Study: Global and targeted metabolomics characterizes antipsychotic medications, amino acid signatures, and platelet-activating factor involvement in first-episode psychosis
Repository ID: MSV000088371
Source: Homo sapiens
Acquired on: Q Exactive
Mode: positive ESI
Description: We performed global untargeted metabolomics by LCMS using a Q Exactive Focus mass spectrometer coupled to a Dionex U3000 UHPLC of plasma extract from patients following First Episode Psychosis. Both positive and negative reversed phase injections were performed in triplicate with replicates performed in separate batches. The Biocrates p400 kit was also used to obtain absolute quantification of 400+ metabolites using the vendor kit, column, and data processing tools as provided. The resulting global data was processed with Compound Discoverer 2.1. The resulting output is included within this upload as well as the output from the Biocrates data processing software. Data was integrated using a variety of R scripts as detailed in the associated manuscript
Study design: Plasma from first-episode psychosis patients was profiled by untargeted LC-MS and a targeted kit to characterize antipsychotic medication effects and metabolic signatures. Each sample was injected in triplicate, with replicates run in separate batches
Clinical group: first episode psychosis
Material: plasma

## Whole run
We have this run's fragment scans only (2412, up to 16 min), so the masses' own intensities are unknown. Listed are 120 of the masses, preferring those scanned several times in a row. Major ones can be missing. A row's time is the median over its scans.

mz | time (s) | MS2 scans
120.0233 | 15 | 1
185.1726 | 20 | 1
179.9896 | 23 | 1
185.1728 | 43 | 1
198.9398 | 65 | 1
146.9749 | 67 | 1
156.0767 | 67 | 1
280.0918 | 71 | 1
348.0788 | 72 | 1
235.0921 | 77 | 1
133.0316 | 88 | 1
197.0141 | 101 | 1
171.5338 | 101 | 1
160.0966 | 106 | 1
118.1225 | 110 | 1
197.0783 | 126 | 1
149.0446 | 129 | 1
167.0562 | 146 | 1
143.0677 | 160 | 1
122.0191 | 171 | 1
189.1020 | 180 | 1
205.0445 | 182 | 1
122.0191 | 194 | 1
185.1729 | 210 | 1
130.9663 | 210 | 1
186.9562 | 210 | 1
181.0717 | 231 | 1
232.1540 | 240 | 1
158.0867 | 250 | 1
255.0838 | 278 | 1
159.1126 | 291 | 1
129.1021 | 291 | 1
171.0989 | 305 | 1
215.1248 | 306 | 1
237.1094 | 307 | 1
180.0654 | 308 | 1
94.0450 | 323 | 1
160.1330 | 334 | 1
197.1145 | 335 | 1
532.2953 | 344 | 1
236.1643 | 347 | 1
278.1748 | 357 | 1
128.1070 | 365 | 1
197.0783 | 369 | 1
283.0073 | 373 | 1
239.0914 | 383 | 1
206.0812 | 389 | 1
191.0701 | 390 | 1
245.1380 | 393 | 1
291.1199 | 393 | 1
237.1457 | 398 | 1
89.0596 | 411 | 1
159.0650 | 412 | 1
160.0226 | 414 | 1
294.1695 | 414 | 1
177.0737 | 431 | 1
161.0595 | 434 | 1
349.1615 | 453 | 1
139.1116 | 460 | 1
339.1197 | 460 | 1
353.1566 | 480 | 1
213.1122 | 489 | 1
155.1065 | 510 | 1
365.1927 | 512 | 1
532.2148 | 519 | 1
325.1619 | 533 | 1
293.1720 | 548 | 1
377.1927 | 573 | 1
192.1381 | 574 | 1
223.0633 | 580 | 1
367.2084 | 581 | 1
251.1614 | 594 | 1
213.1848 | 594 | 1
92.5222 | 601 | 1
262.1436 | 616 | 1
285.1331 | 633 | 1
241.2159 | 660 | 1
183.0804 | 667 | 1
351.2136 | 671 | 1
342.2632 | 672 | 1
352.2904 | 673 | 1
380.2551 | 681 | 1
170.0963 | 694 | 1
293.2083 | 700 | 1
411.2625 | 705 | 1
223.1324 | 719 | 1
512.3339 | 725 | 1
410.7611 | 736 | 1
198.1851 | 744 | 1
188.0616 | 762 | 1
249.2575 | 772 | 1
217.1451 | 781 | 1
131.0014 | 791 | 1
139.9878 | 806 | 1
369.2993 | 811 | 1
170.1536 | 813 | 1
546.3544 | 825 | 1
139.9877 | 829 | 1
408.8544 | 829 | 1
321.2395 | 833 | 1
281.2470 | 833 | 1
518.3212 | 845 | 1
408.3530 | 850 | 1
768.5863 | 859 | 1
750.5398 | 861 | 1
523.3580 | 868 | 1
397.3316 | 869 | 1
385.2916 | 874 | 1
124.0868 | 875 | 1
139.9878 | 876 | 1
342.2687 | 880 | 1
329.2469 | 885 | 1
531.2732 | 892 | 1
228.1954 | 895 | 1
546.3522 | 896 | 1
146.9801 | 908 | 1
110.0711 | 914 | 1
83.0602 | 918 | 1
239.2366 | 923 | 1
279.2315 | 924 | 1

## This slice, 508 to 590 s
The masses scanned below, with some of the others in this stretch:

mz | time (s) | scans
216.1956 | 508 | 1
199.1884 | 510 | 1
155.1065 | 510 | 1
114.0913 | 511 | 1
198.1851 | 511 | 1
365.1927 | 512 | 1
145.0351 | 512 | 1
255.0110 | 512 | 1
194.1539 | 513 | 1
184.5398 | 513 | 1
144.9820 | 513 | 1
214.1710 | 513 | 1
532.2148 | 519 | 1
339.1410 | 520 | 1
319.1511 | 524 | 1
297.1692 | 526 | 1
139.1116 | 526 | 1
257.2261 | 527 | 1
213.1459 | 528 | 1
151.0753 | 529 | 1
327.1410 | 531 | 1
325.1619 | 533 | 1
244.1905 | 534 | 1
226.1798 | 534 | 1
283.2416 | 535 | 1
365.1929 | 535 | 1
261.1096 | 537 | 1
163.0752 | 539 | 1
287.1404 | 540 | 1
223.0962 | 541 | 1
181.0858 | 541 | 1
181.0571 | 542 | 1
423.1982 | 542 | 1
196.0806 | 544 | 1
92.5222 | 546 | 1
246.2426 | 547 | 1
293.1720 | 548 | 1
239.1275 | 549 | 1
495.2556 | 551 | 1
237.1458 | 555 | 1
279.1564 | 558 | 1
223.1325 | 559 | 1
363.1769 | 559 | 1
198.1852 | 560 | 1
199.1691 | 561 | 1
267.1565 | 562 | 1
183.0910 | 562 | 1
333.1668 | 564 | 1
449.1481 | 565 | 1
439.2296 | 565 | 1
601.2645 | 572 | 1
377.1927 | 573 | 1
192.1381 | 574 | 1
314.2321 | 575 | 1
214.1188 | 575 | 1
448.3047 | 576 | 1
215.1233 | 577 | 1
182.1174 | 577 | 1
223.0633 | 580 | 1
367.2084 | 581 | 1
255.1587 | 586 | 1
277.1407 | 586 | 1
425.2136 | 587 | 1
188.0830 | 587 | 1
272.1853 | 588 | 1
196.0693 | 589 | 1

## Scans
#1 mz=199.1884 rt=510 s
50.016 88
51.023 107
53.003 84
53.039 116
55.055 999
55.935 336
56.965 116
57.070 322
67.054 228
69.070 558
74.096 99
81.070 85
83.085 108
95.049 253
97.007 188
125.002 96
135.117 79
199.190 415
Ion formula C12H24NO+; adduct and structure open. What was isolated is the M+1 isotope of that ion. Confidence 0.98.

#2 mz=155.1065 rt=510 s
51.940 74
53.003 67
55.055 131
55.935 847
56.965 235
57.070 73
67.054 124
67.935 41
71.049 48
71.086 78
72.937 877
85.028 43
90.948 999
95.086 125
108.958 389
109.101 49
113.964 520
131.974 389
Tentative composition C9H15O2+. Much of the strong signal is not assigned to this ion.

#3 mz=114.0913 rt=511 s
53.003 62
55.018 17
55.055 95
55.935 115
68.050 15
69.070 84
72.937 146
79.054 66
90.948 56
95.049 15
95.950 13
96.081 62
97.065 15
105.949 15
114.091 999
Ion formula C6H12NO+; adduct and structure open. Confidence 1.00.
Peak formulas, by exact mass: 53.003 = C3HO+; 55.018 = C3H3O+ loss of C3H9N; 55.055 = C4H7+ loss of C2H5NO; 68.050 = C4H6N+ loss of C2H6O; 69.070 = C5H9+ loss of CH3NO; 79.054 = C6H7+ loss of H2O + NH3; 96.081 = C6H10N+ loss of H2O; 97.065 = C6H9O+ loss of NH3; 114.091 = precursor

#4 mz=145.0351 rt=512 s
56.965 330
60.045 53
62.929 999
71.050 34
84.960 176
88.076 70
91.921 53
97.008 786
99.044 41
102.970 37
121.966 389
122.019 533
No formula scored well. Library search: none.

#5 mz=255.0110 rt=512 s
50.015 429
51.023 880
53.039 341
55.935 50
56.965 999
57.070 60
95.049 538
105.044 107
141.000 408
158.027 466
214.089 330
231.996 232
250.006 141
Fragments with one fitting formula: 53.039 C4H5+, 51.023 C4H3+. No formula scored well. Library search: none.

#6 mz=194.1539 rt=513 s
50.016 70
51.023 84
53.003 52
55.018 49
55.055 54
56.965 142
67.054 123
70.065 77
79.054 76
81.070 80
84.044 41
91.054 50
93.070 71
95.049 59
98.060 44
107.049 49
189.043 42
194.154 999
Tentative composition C12H20NO+. Confidence 0.75.
Peak formulas, by exact mass: 50.016 = C4H2+•; 51.023 = C4H3+ loss of C8H17NO; 53.003 = C3HO+ loss of C9H19N; 55.018 = C3H3O+ loss of C9H17N; 55.055 = C4H7+ loss of C8H13NO; 67.054 = C5H7+ loss of C7H13NO; 70.065 = C4H8N+ loss of C8H12O; 79.054 = C6H7+ loss of C6H13NO; 81.070 = C6H9+ loss of C6H11NO; 84.044 = C4H6NO+ loss of C8H14; 91.054 = C7H7+ loss of C5H13NO; 93.070 = C7H9+ loss of C5H11NO; 95.049 = C6H7O+ loss of C6H13N; 98.060 = C5H8NO+ loss of C7H12; 107.049 = C7H7O+ loss of C5H13N; 194.154 = precursor

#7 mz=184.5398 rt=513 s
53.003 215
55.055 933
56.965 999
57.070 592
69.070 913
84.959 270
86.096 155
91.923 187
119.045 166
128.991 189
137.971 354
No formula scored well. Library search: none.

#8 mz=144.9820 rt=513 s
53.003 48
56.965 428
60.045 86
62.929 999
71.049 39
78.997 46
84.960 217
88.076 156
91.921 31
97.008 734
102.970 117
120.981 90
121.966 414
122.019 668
No formula scored well. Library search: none.

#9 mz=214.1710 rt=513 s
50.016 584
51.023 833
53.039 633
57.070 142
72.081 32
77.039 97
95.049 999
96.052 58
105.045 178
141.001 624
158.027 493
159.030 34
No formula scored well. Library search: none.

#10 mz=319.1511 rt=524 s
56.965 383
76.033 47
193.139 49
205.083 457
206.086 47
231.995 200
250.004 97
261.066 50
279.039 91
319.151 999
Likely formula C16H24O5 ([M+Na]+, ion C16H24NaO5+).

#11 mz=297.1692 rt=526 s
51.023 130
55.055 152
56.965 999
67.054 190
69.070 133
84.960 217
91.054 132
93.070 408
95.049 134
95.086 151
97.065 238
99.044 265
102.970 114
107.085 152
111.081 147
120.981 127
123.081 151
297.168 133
Comes out with scan 10, and the two masses fit one molecule, C16H24O5, as [M+Na]+ there and [M+H]+ here. The ion is then C16H25O5+.
Peak formulas, by exact mass: 51.023 = C4H3+; 55.055 = C4H7+; 67.054 = C5H7+; 69.070 = C5H9+; 91.054 = C7H7+; 93.070 = C7H9+; 95.049 = C6H7O+; 95.086 = C7H11+; 97.065 = C6H9O+; 99.044 = C5H7O2+ loss of C11H18O3; 107.085 = C8H11+ loss of C8H14O5; 111.081 = C7H11O+ loss of C9H14O4; 123.081 = C8H11O+ loss of C8H14O4; 297.168 = precursor

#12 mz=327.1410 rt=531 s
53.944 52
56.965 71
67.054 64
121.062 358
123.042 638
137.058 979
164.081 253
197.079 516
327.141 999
Likely formula C14H24O7 ([M+Na]+, ion C14H24NaO7+). Confidence 0.84.
Peak formulas, by exact mass: 67.054 = C5H7+; 121.062 = C6H10NaO+; 123.042 = C5H8NaO2+; 137.058 = C6H10NaO2+ loss of C8H14O5; 197.079 = C8H14NaO4+ loss of C6H10O3; 327.141 = precursor

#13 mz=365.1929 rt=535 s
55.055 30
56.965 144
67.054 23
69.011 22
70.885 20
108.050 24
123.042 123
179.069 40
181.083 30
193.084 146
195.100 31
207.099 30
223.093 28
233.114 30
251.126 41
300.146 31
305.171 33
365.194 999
Tentative composition C18H30NaO6+. Confidence 0.84.
Structure candidates for C18H30O6 [M+Na]+, most likely first: COC1COC(=O)CCCC(C)C(OC)COC(=O)CC=CC1C (0.10); other (0.90)
Peak formulas, by exact mass: 55.055 = C4H7+; 67.054 = C5H7+; 123.042 = C5H8NaO2+; 179.069 = C8H12NaO3+ loss of C10H18O3; 181.083 = C8H14NaO3+ loss of C10H16O3; 193.084 = C9H14NaO3+ loss of C9H16O3; 195.100 = C9H16NaO3+ loss of C9H14O3; 207.099 = C10H16NaO3+ loss of C8H14O3; 223.093 = C10H16NaO4+ loss of C8H14O2; 233.114 = C12H18NaO3+ loss of C6H12O3; 251.126 = C12H20NaO4+ loss of C6H10O2; 305.171 = C16H26NaO4+ loss of C2H4O2; 365.194 = precursor

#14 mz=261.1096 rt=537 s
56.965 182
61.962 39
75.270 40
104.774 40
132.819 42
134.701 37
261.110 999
Tentative composition C13H18NaO4+. This ion alone may not settle the call.

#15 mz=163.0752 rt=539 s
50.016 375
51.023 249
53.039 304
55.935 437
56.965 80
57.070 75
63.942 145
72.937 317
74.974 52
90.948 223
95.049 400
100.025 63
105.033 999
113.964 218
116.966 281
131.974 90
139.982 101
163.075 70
Ion formula C10H11O2+; adduct and structure open. Possibly formed in the source. Confidence 0.94.
Peak formulas, by exact mass: 50.016 = C4H2+•; 51.023 = C4H3+ loss of C6H8O2; 53.039 = C4H5+ loss of C6H6O2; 95.049 = C6H7O+ loss of C4H4O; 105.033 = C7H5O+ loss of C3H6O; 163.075 = precursor

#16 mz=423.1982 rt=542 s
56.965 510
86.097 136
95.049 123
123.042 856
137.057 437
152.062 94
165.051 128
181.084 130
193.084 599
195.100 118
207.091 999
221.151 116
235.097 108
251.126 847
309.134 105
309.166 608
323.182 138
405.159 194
Fragments with one fitting formula: 86.097 C5H12N+. No formula scored well. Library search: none.

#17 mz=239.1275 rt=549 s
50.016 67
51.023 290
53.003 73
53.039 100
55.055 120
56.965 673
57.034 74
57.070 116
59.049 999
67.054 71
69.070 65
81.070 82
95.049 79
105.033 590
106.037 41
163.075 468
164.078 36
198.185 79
Likely formula C13H18O4 ([M+H]+, ion C13H19O4+). Confidence 0.98. Likely class: Benzene and substituted derivatives.
Peak formulas, by exact mass: 51.023 = C4H3+ loss of C9H16O4; 53.003 = C3HO+ loss of C10H18O3; 53.039 = C4H5+ loss of C9H14O4; 55.055 = C4H7+ loss of C9H12O4; 57.034 = C3H5O+ loss of C10H14O3; 57.070 = C4H9+ loss of C9H10O4; 59.049 = C3H7O+ loss of C10H12O3; 67.054 = C5H7+ loss of C8H12O4; 69.070 = C5H9+ loss of C8H10O4; 81.070 = C6H9+ loss of C7H10O4; 95.049 = C6H7O+ loss of C7H12O3; 105.033 = C7H5O+ loss of C6H14O3; 163.075 = C10H11O2+ loss of C3H8O2

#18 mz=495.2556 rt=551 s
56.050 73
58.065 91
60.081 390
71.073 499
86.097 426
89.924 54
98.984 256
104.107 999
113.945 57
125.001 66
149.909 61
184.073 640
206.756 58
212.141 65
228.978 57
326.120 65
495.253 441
Fragments with one fitting formula: 104.107 C5H14NO+, 86.097 C5H12N+, 60.081 C3H10N+, 58.065 C3H8N+, 56.050 C3H6N+. Possible markers: 104.107 (choline). No formula scored well. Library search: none.

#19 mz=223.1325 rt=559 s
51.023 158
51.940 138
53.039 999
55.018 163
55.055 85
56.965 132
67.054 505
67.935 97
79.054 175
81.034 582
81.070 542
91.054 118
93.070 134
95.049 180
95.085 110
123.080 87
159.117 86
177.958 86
Ion formula C13H19O3+; adduct and structure open. Confidence 0.99.
Peak formulas, by exact mass: 51.023 = C4H3+ loss of C9H16O3; 53.039 = C4H5+ loss of C9H14O3; 55.018 = C3H3O+ loss of C10H16O2; 55.055 = C4H7+ loss of C9H12O3; 67.054 = C5H7+ loss of C8H12O3; 79.054 = C6H7+ loss of C7H12O3; 81.034 = C5H5O+ loss of C8H14O2; 81.070 = C6H9+ loss of C7H10O3; 91.054 = C7H7+ loss of C6H12O3; 93.070 = C7H9+ loss of C6H10O3; 95.049 = C6H7O+ loss of C7H12O2; 95.085 = C7H11+ loss of C6H8O3; 123.080 = C8H11O+ loss of C5H8O2; 159.117 = C12H15+ loss of CH2O2 + H2O

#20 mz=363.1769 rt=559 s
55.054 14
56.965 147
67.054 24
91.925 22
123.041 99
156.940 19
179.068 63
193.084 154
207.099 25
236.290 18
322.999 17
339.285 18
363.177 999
Tentative composition C18H28NaO6+. Confidence 0.87.
Peak formulas, by exact mass: 55.054 = C4H7+; 67.054 = C5H7+; 123.041 = C5H8NaO2+; 179.068 = C8H12NaO3+ loss of C10H16O3; 193.084 = C9H14NaO3+ loss of C9H14O3; 207.099 = C10H16NaO3+ loss of C8H12O3; 363.177 = precursor

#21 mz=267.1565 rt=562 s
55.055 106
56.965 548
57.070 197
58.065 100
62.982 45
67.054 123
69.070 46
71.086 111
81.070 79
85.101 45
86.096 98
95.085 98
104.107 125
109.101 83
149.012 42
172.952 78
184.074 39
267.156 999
Fragments with one fitting formula: 109.101 C8H13+, 104.107 C5H14NO+, 95.085 C7H11+, 86.096 C5H12N+, 85.101 C6H13+, 81.070 C6H9+, 71.086 C5H11+, 69.070 C5H9+, 67.054 C5H7+, 58.065 C3H8N+, 57.070 C4H9+, 55.055 C4H7+. Possible markers: 104.107 (choline). No formula scored well. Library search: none.

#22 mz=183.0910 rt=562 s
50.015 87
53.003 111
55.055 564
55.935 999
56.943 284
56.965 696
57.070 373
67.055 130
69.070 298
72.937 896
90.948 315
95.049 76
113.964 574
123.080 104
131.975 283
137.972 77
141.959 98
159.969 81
Fragments with one fitting formula: 67.055 C5H7+, 57.070 C4H9+, 55.055 C4H7+. No formula scored well. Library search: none.

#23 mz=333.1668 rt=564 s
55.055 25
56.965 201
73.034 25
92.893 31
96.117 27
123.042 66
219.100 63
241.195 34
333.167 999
Tentative composition C17H26NaO5+.

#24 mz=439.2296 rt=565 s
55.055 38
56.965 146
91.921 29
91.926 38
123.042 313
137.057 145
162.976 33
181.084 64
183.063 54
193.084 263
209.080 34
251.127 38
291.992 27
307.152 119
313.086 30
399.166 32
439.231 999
Tentative composition C21H36NaO8+. Confidence 0.80.
Peak formulas, by exact mass: 55.055 = C4H7+; 123.042 = C5H8NaO2+; 137.057 = C6H10NaO2+; 181.084 = C8H14NaO3+; 183.063 = C7H12NaO4+; 193.084 = C9H14NaO3+; 251.127 = C14H19O4+; 307.152 = C15H24NaO5+ loss of C6H12O3; 439.231 = precursor

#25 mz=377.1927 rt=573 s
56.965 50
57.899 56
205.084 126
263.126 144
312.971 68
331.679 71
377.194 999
Tentative composition C19H30NaO6+. Confidence 0.66.
Peak formulas, by exact mass: 205.084 = C10H14NaO3+ loss of C9H16O3; 263.126 = C13H20NaO4+ loss of C6H10O2; 377.194 = precursor

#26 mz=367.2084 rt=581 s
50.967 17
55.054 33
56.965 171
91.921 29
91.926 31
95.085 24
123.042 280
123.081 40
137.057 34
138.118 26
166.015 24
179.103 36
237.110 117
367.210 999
Tentative composition C18H32NaO6+. Confidence 0.83.
Peak formulas, by exact mass: 55.054 = C4H7+; 95.085 = C7H11+; 123.042 = C5H8NaO2+; 123.081 = C8H11O+; 137.057 = C6H10NaO2+; 179.103 = C9H16NaO2+ loss of C9H16O4; 237.110 = C11H18NaO4+ loss of C7H14O2; 367.210 = precursor

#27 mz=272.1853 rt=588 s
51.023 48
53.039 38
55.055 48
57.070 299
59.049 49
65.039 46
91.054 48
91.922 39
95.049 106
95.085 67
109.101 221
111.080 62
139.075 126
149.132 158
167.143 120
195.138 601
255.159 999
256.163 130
Ion formula C14H26NO4+; adduct and structure open. Confidence 1.00.
Peak formulas, by exact mass: 51.023 = C4H3+; 55.055 = C4H7+; 57.070 = C4H9+; 59.049 = C3H7O+; 65.039 = C5H5+; 91.054 = C7H7+; 95.049 = C6H7O+ loss of C8H19NO3; 95.085 = C7H11+ loss of C7H15NO4; 109.101 = C8H13+ loss of C6H13NO4; 111.080 = C7H11O+ loss of C7H15NO3; 139.075 = C8H11O2+ loss of C6H15NO2; 149.132 = C11H17+ loss of C3H9NO4; 167.143 = C11H19O+ loss of C3H7NO3; 195.138 = C12H19O2+ loss of C2H7NO2; 255.159 = C14H23O4+ loss of NH3

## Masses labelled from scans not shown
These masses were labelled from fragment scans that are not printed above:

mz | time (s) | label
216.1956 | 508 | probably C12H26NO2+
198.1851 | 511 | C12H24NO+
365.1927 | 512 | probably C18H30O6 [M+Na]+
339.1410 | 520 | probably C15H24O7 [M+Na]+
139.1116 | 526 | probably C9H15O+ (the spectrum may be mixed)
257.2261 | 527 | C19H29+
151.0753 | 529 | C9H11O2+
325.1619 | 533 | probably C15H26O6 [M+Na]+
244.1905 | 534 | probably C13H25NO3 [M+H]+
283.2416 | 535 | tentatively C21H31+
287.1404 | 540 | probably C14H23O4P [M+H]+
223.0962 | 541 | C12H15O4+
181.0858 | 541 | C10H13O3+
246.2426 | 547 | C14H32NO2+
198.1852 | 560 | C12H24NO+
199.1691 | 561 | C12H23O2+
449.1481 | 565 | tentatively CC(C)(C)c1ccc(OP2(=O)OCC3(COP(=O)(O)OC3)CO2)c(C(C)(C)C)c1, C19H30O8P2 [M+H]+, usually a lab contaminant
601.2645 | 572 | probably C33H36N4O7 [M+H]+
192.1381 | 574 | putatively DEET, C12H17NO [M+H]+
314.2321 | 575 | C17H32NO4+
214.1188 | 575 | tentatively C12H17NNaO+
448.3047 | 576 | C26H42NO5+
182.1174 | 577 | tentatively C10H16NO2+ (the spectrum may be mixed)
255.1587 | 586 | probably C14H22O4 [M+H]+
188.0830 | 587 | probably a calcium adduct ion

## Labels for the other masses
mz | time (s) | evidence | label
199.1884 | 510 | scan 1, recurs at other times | perhaps an isotope peak of C12H24NO+ (perhaps background, or a peak's tail)
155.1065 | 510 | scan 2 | tentatively C9H15O2+ (the spectrum may be mixed)
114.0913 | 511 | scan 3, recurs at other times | C6H12NO+ (perhaps background, or a peak's tail)
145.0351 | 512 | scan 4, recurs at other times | unassigned (perhaps background, or a peak's tail)
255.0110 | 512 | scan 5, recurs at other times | unassigned (perhaps background, or a peak's tail)
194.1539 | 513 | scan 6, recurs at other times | tentatively C12H20NO+ (perhaps background, or a peak's tail)
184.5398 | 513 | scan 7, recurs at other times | unassigned (perhaps background, or a peak's tail)
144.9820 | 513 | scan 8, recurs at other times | unassigned (perhaps background, or a peak's tail)
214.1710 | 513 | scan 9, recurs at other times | unassigned (perhaps background, or a peak's tail)
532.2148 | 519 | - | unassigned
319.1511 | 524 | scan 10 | probably C16H24O5 [M+Na]+
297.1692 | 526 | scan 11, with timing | probably [M+H]+ of the molecule that gives 319.1511 (C16H24O5)
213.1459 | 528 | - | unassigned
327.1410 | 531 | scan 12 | probably C14H24O7 [M+Na]+
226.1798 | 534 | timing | probably [M+H-H2O]+ of the molecule that gives 244.1905 (C13H25NO3)
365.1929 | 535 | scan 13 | tentatively C18H30NaO6+
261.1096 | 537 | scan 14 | tentatively C13H18NaO4+
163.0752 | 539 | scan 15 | C10H11O2+
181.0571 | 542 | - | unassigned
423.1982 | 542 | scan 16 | unassigned
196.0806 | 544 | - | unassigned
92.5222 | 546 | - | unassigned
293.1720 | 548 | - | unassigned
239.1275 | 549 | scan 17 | probably C13H18O4 [M+H]+
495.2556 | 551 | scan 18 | unassigned
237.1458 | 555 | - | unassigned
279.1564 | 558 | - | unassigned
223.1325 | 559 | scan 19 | C13H19O3+
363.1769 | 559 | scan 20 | tentatively C18H28NaO6+
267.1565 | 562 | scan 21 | unassigned
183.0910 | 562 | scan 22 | unassigned
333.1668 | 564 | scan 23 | tentatively C17H26NaO5+
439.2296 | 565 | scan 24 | tentatively C21H36NaO8+
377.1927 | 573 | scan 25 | tentatively C19H30NaO6+
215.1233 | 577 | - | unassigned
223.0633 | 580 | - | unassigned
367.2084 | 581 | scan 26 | tentatively C18H32NaO6+
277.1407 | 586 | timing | probably [M+Na]+ of the molecule that gives 255.1587 (C14H22O4)
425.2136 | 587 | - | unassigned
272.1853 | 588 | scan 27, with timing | probably [M+NH4]+ of the molecule that gives 255.1587 (C14H22O4)
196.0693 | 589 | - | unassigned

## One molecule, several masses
- At 524 s, 2 masses probably come from one molecule, C16H24O5: 319.1511 [M+Na]+ and 297.1692 [M+H]+.
- At 534 s, 2 masses probably come from one molecule, C13H25NO3: 244.1905 [M+H]+ and 226.1798 [M+H-H2O]+.
- At 586 s, 3 masses probably come from one molecule, C14H22O4: 255.1587 [M+H]+, 277.1407 [M+Na]+ and 272.1853 [M+NH4]+.